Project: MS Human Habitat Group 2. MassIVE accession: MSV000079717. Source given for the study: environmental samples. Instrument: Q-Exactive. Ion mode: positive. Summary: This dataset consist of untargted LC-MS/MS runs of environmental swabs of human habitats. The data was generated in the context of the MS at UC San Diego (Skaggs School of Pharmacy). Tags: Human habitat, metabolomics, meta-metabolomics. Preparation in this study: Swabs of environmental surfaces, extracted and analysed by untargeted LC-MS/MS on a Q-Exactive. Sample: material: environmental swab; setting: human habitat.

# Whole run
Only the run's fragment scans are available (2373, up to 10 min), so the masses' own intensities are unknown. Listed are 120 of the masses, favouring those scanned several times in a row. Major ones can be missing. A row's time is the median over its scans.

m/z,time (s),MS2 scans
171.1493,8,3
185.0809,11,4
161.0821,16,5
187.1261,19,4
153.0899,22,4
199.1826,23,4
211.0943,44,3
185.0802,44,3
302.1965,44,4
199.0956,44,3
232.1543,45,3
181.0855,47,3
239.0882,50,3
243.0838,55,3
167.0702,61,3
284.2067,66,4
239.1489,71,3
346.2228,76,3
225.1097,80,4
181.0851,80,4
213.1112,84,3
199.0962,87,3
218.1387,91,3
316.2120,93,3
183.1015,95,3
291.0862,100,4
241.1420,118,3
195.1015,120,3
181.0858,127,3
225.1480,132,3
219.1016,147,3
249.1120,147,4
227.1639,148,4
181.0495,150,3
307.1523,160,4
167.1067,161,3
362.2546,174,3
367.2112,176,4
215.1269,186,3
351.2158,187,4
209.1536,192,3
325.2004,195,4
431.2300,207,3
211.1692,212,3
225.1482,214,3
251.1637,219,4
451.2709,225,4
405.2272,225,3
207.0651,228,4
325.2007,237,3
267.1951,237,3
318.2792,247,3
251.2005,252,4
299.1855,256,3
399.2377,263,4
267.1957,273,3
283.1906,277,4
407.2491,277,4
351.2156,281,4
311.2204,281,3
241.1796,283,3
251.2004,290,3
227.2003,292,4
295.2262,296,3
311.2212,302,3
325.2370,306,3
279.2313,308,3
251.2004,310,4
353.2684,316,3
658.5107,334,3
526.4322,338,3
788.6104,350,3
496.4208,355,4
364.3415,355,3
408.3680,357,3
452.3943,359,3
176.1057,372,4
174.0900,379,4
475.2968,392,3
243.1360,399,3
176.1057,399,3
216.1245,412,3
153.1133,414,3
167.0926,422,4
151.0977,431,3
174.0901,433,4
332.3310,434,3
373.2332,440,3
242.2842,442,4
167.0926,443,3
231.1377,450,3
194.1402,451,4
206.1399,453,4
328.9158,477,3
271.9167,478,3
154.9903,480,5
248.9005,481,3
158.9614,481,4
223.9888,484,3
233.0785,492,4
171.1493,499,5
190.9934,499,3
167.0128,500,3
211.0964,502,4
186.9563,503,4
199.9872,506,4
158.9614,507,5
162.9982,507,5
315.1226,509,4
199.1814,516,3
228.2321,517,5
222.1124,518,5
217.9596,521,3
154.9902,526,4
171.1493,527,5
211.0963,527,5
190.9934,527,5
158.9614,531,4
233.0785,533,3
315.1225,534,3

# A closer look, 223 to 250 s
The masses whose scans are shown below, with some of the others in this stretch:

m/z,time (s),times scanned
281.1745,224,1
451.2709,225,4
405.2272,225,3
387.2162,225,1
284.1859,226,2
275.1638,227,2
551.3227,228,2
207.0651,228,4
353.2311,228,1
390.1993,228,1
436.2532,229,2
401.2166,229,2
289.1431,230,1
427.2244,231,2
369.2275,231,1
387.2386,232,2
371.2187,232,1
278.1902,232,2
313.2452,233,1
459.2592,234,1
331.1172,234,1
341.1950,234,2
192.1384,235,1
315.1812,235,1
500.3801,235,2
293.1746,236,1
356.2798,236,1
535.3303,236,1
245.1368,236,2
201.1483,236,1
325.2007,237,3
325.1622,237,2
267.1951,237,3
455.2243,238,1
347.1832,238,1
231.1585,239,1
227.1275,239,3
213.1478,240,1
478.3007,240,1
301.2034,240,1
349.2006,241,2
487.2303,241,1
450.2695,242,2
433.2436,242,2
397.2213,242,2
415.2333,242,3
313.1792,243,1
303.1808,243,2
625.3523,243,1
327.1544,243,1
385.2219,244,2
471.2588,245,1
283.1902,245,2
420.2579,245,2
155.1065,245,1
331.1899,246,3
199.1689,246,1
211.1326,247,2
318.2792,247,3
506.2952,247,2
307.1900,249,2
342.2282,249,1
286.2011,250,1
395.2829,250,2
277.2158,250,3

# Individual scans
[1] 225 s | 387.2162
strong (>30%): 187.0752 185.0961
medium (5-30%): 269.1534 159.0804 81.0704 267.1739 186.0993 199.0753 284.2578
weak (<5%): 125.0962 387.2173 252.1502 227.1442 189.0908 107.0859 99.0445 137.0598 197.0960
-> Likely formula C23H30O5 ([M+H]+, ion C23H31O5+).
Peak assignments: 81.0704 C6H9+; 159.0804 C11H11O+; 185.0961 C13H13O+; 187.0752 C12H11O2+; 199.0753 C13H11O2+; 267.1739 C19H23O+; 269.1534 C18H21O2+; 387.2173 C23H31O5+ (precursor)

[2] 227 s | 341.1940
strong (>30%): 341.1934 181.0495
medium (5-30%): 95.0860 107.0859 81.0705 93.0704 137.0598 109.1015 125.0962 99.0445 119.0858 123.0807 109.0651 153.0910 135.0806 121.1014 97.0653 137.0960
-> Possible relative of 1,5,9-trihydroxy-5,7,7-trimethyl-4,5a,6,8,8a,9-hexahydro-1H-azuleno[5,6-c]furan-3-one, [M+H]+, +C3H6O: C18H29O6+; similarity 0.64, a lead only. Candidate ion formulas, none certain: C18H29O6+ 0.42. By mass alone: 135.0806 C9H11O+, 121.1014 C9H13+, 119.0858 C9H11+, 109.1015 C8H13+, 109.0651 C7H9O+, 107.0859 C8H11+, 99.0445 C5H7O2+, 97.0653 C6H9O+, 95.0860 C7H11+, 93.0704 C7H9+, 81.0705 C6H9+.

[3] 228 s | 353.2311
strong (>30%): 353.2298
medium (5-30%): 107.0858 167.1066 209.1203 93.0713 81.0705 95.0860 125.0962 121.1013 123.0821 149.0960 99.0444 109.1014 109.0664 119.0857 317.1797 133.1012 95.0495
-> By mass alone: 133.1012 C10H13+, 121.1013 C9H13+, 119.0857 C9H11+, 109.1014 C8H13+, 107.0858 C8H11+, 99.0444 C5H7O2+, 95.0860 C7H11+, 95.0495 C6H7O+, 81.0705 C6H9+.

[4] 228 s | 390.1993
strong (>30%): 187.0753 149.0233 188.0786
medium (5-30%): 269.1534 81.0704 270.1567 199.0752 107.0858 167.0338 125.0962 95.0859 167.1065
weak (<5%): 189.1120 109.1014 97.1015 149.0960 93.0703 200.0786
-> By mass alone: 107.0858 C8H11+, 95.0859 C7H11+, 81.0704 C6H9+.

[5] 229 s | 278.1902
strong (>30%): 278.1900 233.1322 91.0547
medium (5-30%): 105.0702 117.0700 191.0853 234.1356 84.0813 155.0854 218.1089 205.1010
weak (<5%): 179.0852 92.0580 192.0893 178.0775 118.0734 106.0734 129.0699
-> Composition C20H24N+; not identified further. Class: Dibenzocycloheptenes.
Peak assignments: 84.0813 C5H10N+; 91.0547 C7H7+; 105.0702 C8H9+; 117.0700 C9H9+; 129.0699 C10H9+; 155.0854 C12H11+; 179.0852 C14H11+ (C6H13N lost); 191.0853 C15H11+ (C5H13N lost); 205.1010 C16H13+ (C4H11N lost); 218.1089 C17H14+•; 233.1322 C18H17+ (C2H7N lost); 278.1900 C20H24N+ (precursor)

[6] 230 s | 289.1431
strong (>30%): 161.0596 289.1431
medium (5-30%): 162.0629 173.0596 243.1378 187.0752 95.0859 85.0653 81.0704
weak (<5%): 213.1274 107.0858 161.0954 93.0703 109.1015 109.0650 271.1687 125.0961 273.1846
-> Composition C17H21O4+; not identified further.
Peak assignments: 81.0704 C6H9+; 85.0653 C5H9O+; 95.0859 C7H11+; 107.0858 C8H11+; 161.0596 C10H9O2+; 173.0596 C11H9O2+; 187.0752 C12H11O2+; 213.1274 C15H17O+ (C2H4O3 lost); 243.1378 C16H19O2+ (CH2O2 lost); 289.1431 C17H21O4+ (precursor)

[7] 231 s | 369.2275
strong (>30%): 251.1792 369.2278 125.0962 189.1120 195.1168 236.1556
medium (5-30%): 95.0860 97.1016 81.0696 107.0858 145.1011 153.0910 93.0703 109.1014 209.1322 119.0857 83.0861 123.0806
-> Composition C20H33O6+; not identified further.
Peak assignments: 81.0696 C6H9+; 83.0861 C6H11+; 93.0703 C7H9+; 95.0860 C7H11+; 97.1016 C7H13+; 107.0858 C8H11+; 109.1014 C8H13+; 119.0857 C9H11+; 145.1011 C11H13+; 153.0910 C9H13O2+; 189.1120 C9H17O4+; 195.1168 C15H15+; 236.1556 C18H20+•; 251.1792 C19H23+; 369.2278 C20H33O6+ (precursor)

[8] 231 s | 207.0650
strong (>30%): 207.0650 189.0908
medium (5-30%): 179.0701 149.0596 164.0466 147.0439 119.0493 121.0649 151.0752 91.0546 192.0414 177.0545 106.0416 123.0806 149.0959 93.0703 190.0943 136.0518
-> Composition C11H11O4+; not identified further.
Peak assignments: 91.0546 C7H7+; 93.0703 C7H9+; 106.0416 C7H6O+•; 119.0493 C8H7O+ (C3H4O3 lost); 121.0649 C8H9O+ (C3H2O3 lost); 136.0518 C8H8O2+•; 147.0439 C9H7O2+ (C2H4O2 lost); 149.0596 C9H9O2+ (C2H2O2 lost); 151.0752 C9H11O2+ (C2O2 lost); 164.0466 C9H8O3+•; 177.0545 C10H9O3+ (CH2O lost); 179.0701 C10H11O3+ (CO lost); 192.0414 C10H8O4+•; 207.0650 C11H11O4+ (precursor)

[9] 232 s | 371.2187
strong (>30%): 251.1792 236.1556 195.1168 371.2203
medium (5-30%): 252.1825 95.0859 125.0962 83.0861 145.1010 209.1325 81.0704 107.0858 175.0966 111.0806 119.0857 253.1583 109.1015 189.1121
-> Ion formula probably C21H32NaO4+.
Peak assignments: 81.0704 C6H9+; 83.0861 C6H11+; 95.0859 C7H11+; 107.0858 C8H11+; 109.1015 C8H13+; 111.0806 C7H11O+; 119.0857 C9H11+; 145.1010 C11H13+; 175.0966 C8H15O4+; 189.1121 C9H17O4+; 195.1168 C15H15+; 236.1556 C18H20+•; 251.1792 C19H23+; 253.1583 C18H21O+; 371.2203 C21H32NaO4+ (precursor)

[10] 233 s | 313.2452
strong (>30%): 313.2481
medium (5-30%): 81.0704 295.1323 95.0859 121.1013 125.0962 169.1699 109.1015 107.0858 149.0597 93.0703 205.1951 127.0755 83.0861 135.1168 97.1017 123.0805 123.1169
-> By mass alone: 109.1015 C8H13+, 107.0858 C8H11+, 97.1017 C7H13+, 95.0859 C7H11+, 93.0703 C7H9+, 83.0861 C6H11+, 81.0704 C6H9+.

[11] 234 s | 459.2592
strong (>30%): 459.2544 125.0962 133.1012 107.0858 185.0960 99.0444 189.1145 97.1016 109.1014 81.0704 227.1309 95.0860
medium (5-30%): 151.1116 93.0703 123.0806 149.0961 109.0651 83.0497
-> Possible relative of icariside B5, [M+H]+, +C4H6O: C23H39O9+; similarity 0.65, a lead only. Candidate ion formulas, none certain: C24H35N4O5+ 0.10. By mass alone: 133.1012 C10H13+, 109.1014 C8H13+, 109.0651 C7H9O+, 107.0858 C8H11+, 99.0444 C5H7O2+, 97.1016 C7H13+, 95.0860 C7H11+, 93.0703 C7H9+, 83.0497 C5H7O+, 81.0704 C6H9+.

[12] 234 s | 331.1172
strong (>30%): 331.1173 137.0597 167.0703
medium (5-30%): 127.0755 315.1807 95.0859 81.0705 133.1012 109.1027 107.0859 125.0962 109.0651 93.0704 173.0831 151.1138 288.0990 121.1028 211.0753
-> Composition C18H19O6+; not identified further.
Peak assignments: 81.0705 C6H9+; 93.0704 C7H9+; 95.0859 C7H11+; 107.0859 C8H11+; 109.0651 C7H9O+; 127.0755 C7H11O2+; 133.1012 C10H13+; 137.0597 C8H9O2+; 167.0703 C9H11O3+; 211.0753 C14H11O2+; 288.0990 C16H16O5+•; 331.1173 C18H19O6+ (precursor)

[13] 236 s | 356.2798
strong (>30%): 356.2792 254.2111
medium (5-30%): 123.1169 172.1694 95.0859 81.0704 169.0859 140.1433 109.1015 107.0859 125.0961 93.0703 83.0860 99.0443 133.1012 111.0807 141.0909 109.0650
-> The ion is best explained as C20H38NO4+.
Peak assignments: 81.0704 C6H9+; 83.0860 C6H11+; 93.0703 C7H9+; 95.0859 C7H11+; 99.0443 C5H7O2+; 107.0859 C8H11+; 109.0650 C7H9O+; 109.1015 C8H13+; 111.0807 C7H11O+; 123.1169 C9H15+; 133.1012 C10H13+; 141.0909 C8H13O2+; 169.0859 C9H13O3+; 172.1694 C10H22NO+; 254.2111 C15H28NO2+; 356.2792 C20H38NO4+ (precursor)

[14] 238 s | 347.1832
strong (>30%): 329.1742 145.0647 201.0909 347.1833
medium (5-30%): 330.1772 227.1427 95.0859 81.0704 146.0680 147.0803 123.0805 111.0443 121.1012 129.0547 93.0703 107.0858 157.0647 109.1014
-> Composition C18H28NaO5+; not identified further. This ion alone may not settle the call.
Peak assignments: 81.0704 C6H9+; 93.0703 C7H9+; 95.0859 C7H11+; 107.0858 C8H11+; 109.1014 C8H13+; 111.0443 C6H7O2+; 121.1012 C9H13+; 129.0547 C6H9O3+; 145.0647 C10H9O+; 147.0803 C10H11O+; 157.0647 C11H9O+; 227.1427 C16H19O+; 329.1742 C18H26NaO4+ (H2O lost); 347.1833 C18H28NaO5+ (precursor)

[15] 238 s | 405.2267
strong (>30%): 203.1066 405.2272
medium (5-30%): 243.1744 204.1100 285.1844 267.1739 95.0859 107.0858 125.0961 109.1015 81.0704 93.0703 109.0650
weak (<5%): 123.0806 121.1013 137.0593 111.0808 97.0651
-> Ion formula probably C23H33O6+.
Peak assignments: 81.0704 C6H9+; 93.0703 C7H9+; 95.0859 C7H11+; 97.0651 C6H9O+; 107.0858 C8H11+; 109.0650 C7H9O+; 109.1015 C8H13+; 111.0808 C7H11O+; 121.1013 C9H13+; 137.0593 C8H9O2+; 203.1066 C13H15O2+; 243.1744 C17H23O+; 267.1739 C19H23O+; 285.1844 C19H25O2+; 405.2272 C23H33O6+ (precursor)

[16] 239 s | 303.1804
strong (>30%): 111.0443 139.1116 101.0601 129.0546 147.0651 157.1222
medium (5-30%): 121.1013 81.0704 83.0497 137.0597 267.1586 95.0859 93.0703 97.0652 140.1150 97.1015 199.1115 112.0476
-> Composition C15H27O6+; not identified further.
Peak assignments: 81.0704 C6H9+; 83.0497 C5H7O+; 93.0703 C7H9+; 95.0859 C7H11+; 97.0652 C6H9O+; 97.1015 C7H13+; 101.0601 C5H9O2+; 111.0443 C6H7O2+; 121.1013 C9H13+; 129.0546 C6H9O3+; 137.0597 C8H9O2+; 139.1116 C9H15O+; 147.0651 C6H11O4+; 157.1222 C9H17O2+; 199.1115 C14H15O+; 267.1586 C15H23O4+ (2 H2O lost)

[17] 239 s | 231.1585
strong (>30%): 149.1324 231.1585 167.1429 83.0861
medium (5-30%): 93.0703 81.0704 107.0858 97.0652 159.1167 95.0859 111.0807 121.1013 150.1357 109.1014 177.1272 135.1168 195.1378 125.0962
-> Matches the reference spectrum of Dodecanedioic acid. Formula C12H22O4, ion [M+H]+, structure O=C(O)CCCCCCCCCCC(=O)O. Chain isomers are possible. (Lipids and lipid-like molecules > Fatty Acyls).
Peak assignments: 81.0704 C6H9+; 83.0861 C6H11+; 93.0703 C7H9+; 95.0859 C7H11+; 97.0652 C6H9O+; 107.0858 C8H11+; 109.1014 C8H13+; 111.0807 C7H11O+; 121.1013 C9H13+; 135.1168 C10H15+; 149.1324 C11H17+; 159.1167 C12H15+; 167.1429 C11H19O+ (CH2O2 + H2O lost); 177.1272 C12H17O+ (3 H2O lost); 195.1378 C12H19O2+ (2 H2O lost); 231.1585 C12H23O4+ (precursor)

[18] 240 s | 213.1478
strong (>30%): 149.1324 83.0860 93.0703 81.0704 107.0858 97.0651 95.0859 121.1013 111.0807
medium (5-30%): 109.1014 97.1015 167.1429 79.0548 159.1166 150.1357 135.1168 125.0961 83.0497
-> Elutes with scan 17, and the two masses fit one molecule, C12H22O4, as [M+H]+ there and [M+H-H2O]+ here. So this ion is probably C12H21O3+.
Peak assignments: 79.0548 C6H7+; 81.0704 C6H9+; 83.0497 C5H7O+; 83.0860 C6H11+; 93.0703 C7H9+; 95.0859 C7H11+; 97.0651 C6H9O+; 97.1015 C7H13+; 107.0858 C8H11+; 109.1014 C8H13+; 111.0807 C7H11O+; 121.1013 C9H13+ (C3H8O3 lost); 135.1168 C10H15+ (C2H6O3 lost); 149.1324 C11H17+ (CH2O2 + H2O lost); 159.1166 C12H15+ (3 H2O lost); 167.1429 C11H19O+ (CH2O2 lost)

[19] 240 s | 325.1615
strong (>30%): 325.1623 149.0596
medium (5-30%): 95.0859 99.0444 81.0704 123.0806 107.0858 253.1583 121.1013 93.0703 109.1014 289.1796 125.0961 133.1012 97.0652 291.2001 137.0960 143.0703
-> Composition C15H26NaO6+; not identified further. This ion alone may not settle the call.
Peak assignments: 81.0704 C6H9+; 93.0703 C7H9+; 95.0859 C7H11+; 97.0652 C6H9O+; 99.0444 C5H7O2+; 107.0858 C8H11+; 109.1014 C8H13+; 121.1013 C9H13+; 133.1012 C10H13+; 137.0960 C9H13O+; 143.0703 C7H11O3+; 149.0596 C9H9O2+; 325.1623 C15H26NaO6+ (precursor)

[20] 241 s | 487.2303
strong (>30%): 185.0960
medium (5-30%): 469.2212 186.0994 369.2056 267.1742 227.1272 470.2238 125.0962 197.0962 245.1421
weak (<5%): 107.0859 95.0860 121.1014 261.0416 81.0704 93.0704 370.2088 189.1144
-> Neutral losses: H2O to 469.2212.

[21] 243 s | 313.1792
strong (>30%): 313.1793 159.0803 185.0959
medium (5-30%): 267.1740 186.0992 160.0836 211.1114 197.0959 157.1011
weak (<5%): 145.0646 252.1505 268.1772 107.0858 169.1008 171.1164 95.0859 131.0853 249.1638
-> Composition C20H25O3+; not identified further. Class: Prenol lipids.
Peak assignments: 145.0646 C10H9O+; 157.1011 C12H13+; 159.0803 C11H11O+; 185.0959 C13H13O+; 197.0959 C14H13O+; 211.1114 C15H15O+; 267.1740 C19H23O+ (CH2O2 lost); 313.1793 C20H25O3+ (precursor)

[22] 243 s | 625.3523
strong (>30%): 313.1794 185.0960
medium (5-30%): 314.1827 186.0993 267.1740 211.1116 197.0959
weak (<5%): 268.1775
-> Composition C40H49O6+; not identified further.
Peak assignments: 185.0960 C13H13O+; 197.0959 C14H13O+; 211.1116 C15H15O+; 267.1740 C19H23O+; 313.1794 C20H25O3+

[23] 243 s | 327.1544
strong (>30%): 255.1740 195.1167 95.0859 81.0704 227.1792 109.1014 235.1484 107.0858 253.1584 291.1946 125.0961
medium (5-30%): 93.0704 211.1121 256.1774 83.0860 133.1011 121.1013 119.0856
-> By mass alone: 133.1011 C10H13+, 121.1013 C9H13+, 119.0856 C9H11+, 109.1014 C8H13+, 107.0858 C8H11+, 95.0859 C7H11+, 93.0704 C7H9+, 83.0860 C6H11+, 81.0704 C6H9+.

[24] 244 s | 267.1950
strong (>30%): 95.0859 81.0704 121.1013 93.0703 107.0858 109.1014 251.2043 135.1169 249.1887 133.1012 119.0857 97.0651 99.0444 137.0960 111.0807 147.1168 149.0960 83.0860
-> Composition C16H27O3+; not identified further.
Peak assignments: 81.0704 C6H9+; 83.0860 C6H11+; 93.0703 C7H9+; 95.0859 C7H11+; 97.0651 C6H9O+; 99.0444 C5H7O2+; 107.0858 C8H11+; 109.1014 C8H13+; 111.0807 C7H11O+; 119.0857 C9H11+; 121.1013 C9H13+; 133.1012 C10H13+; 135.1169 C10H15+; 137.0960 C9H13O+; 147.1168 C11H15+; 149.0960 C10H13O+

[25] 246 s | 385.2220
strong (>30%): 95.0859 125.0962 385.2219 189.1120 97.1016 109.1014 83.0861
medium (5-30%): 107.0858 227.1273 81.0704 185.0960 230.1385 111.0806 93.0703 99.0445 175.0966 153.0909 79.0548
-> Ion formula probably C20H33O7+. This ion alone may not settle the call.
Peak assignments: 79.0548 C6H7+; 81.0704 C6H9+; 83.0861 C6H11+; 93.0703 C7H9+; 95.0859 C7H11+; 97.1016 C7H13+; 99.0445 C5H7O2+; 107.0858 C8H11+; 109.1014 C8H13+; 111.0806 C7H11O+; 153.0909 C9H13O2+; 175.0966 C8H15O4+; 185.0960 C13H13O+; 189.1120 C9H17O4+; 227.1273 C12H19O4+; 385.2219 C20H33O7+ (precursor)

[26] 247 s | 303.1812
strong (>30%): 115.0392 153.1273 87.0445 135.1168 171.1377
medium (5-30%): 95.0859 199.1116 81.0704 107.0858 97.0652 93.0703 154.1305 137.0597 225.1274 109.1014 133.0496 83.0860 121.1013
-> Likely formula C15H26O6 ([M+H]+, ion C15H27O6+).
Peak assignments: 81.0704 C6H9+; 83.0860 C6H11+; 87.0445 C4H7O2+; 93.0703 C7H9+; 95.0859 C7H11+; 97.0652 C6H9O+; 107.0858 C8H11+; 109.1014 C8H13+; 115.0392 C5H7O3+; 121.1013 C9H13+; 133.0496 C5H9O4+; 135.1168 C10H15+; 137.0597 C8H9O2+; 153.1273 C10H17O+; 171.1377 C10H19O2+; 199.1116 C14H15O+

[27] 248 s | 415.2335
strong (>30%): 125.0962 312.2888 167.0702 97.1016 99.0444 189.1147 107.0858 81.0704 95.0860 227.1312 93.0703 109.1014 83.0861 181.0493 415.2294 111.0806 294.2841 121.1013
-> Ion formula probably C21H35O8+.
Peak assignments: 81.0704 C6H9+; 83.0861 C6H11+; 93.0703 C7H9+; 95.0860 C7H11+; 97.1016 C7H13+; 99.0444 C5H7O2+; 107.0858 C8H11+; 109.1014 C8H13+; 111.0806 C7H11O+; 121.1013 C9H13+; 167.0702 C9H11O3+; 181.0493 C9H9O4+; 415.2294 C21H35O8+ (precursor)

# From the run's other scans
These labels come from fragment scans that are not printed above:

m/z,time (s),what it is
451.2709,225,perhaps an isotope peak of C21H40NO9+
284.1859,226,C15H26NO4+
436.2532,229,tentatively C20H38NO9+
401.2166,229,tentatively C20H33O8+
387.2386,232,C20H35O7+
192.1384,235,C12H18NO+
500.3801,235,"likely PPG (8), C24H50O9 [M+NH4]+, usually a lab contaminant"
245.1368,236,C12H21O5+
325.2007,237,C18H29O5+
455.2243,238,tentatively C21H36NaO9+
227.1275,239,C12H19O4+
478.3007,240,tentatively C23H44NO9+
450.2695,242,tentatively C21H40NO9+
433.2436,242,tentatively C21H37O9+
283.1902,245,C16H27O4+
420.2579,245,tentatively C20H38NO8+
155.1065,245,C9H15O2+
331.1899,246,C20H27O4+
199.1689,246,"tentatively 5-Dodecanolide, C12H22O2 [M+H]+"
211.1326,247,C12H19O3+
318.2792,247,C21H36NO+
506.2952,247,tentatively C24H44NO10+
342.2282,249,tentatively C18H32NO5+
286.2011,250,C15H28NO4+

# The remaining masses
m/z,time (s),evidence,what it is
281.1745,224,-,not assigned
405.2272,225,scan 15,tentatively C23H33O6+
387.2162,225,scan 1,probably C23H30O5 [M+H]+
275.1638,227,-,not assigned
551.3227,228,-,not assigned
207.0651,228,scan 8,C11H11O4+
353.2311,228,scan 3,not assigned
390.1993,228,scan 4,not assigned
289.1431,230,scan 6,C17H21O4+
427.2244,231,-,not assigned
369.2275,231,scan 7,C20H33O6+
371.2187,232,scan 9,tentatively C21H32NaO4+
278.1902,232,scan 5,C20H24N+
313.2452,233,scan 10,not assigned
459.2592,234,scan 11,not assigned
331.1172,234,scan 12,C18H19O6+
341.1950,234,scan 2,not assigned
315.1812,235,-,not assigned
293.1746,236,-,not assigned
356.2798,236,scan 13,C20H38NO4+
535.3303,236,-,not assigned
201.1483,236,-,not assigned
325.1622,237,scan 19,probably C15H26NaO6+
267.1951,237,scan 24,C16H27O3+
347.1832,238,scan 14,probably C18H28NaO5+
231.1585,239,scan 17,"putatively Dodecanedioic acid or an isomer, C12H22O4 [M+H]+"
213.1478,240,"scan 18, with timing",probably [M+H-H2O]+ of the molecule that gives 231.1585 (putatively Dodecanedioic acid or an isomer)
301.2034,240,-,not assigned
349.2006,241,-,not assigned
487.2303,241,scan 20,not assigned
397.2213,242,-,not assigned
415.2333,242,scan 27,tentatively C21H35O8+
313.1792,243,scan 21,C20H25O3+
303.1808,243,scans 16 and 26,probably C15H26O6 [M+H]+
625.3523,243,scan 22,C40H49O6+
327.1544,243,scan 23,not assigned
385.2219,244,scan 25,tentatively C20H33O7+
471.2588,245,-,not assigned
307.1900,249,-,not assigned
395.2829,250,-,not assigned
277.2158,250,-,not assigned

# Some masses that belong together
- At 239 s, 2 masses probably come from one molecule, putatively Dodecanedioic acid or an isomer (C12H22O4): 231.1585 [M+H]+ and 213.1478 [M+H-H2O]+.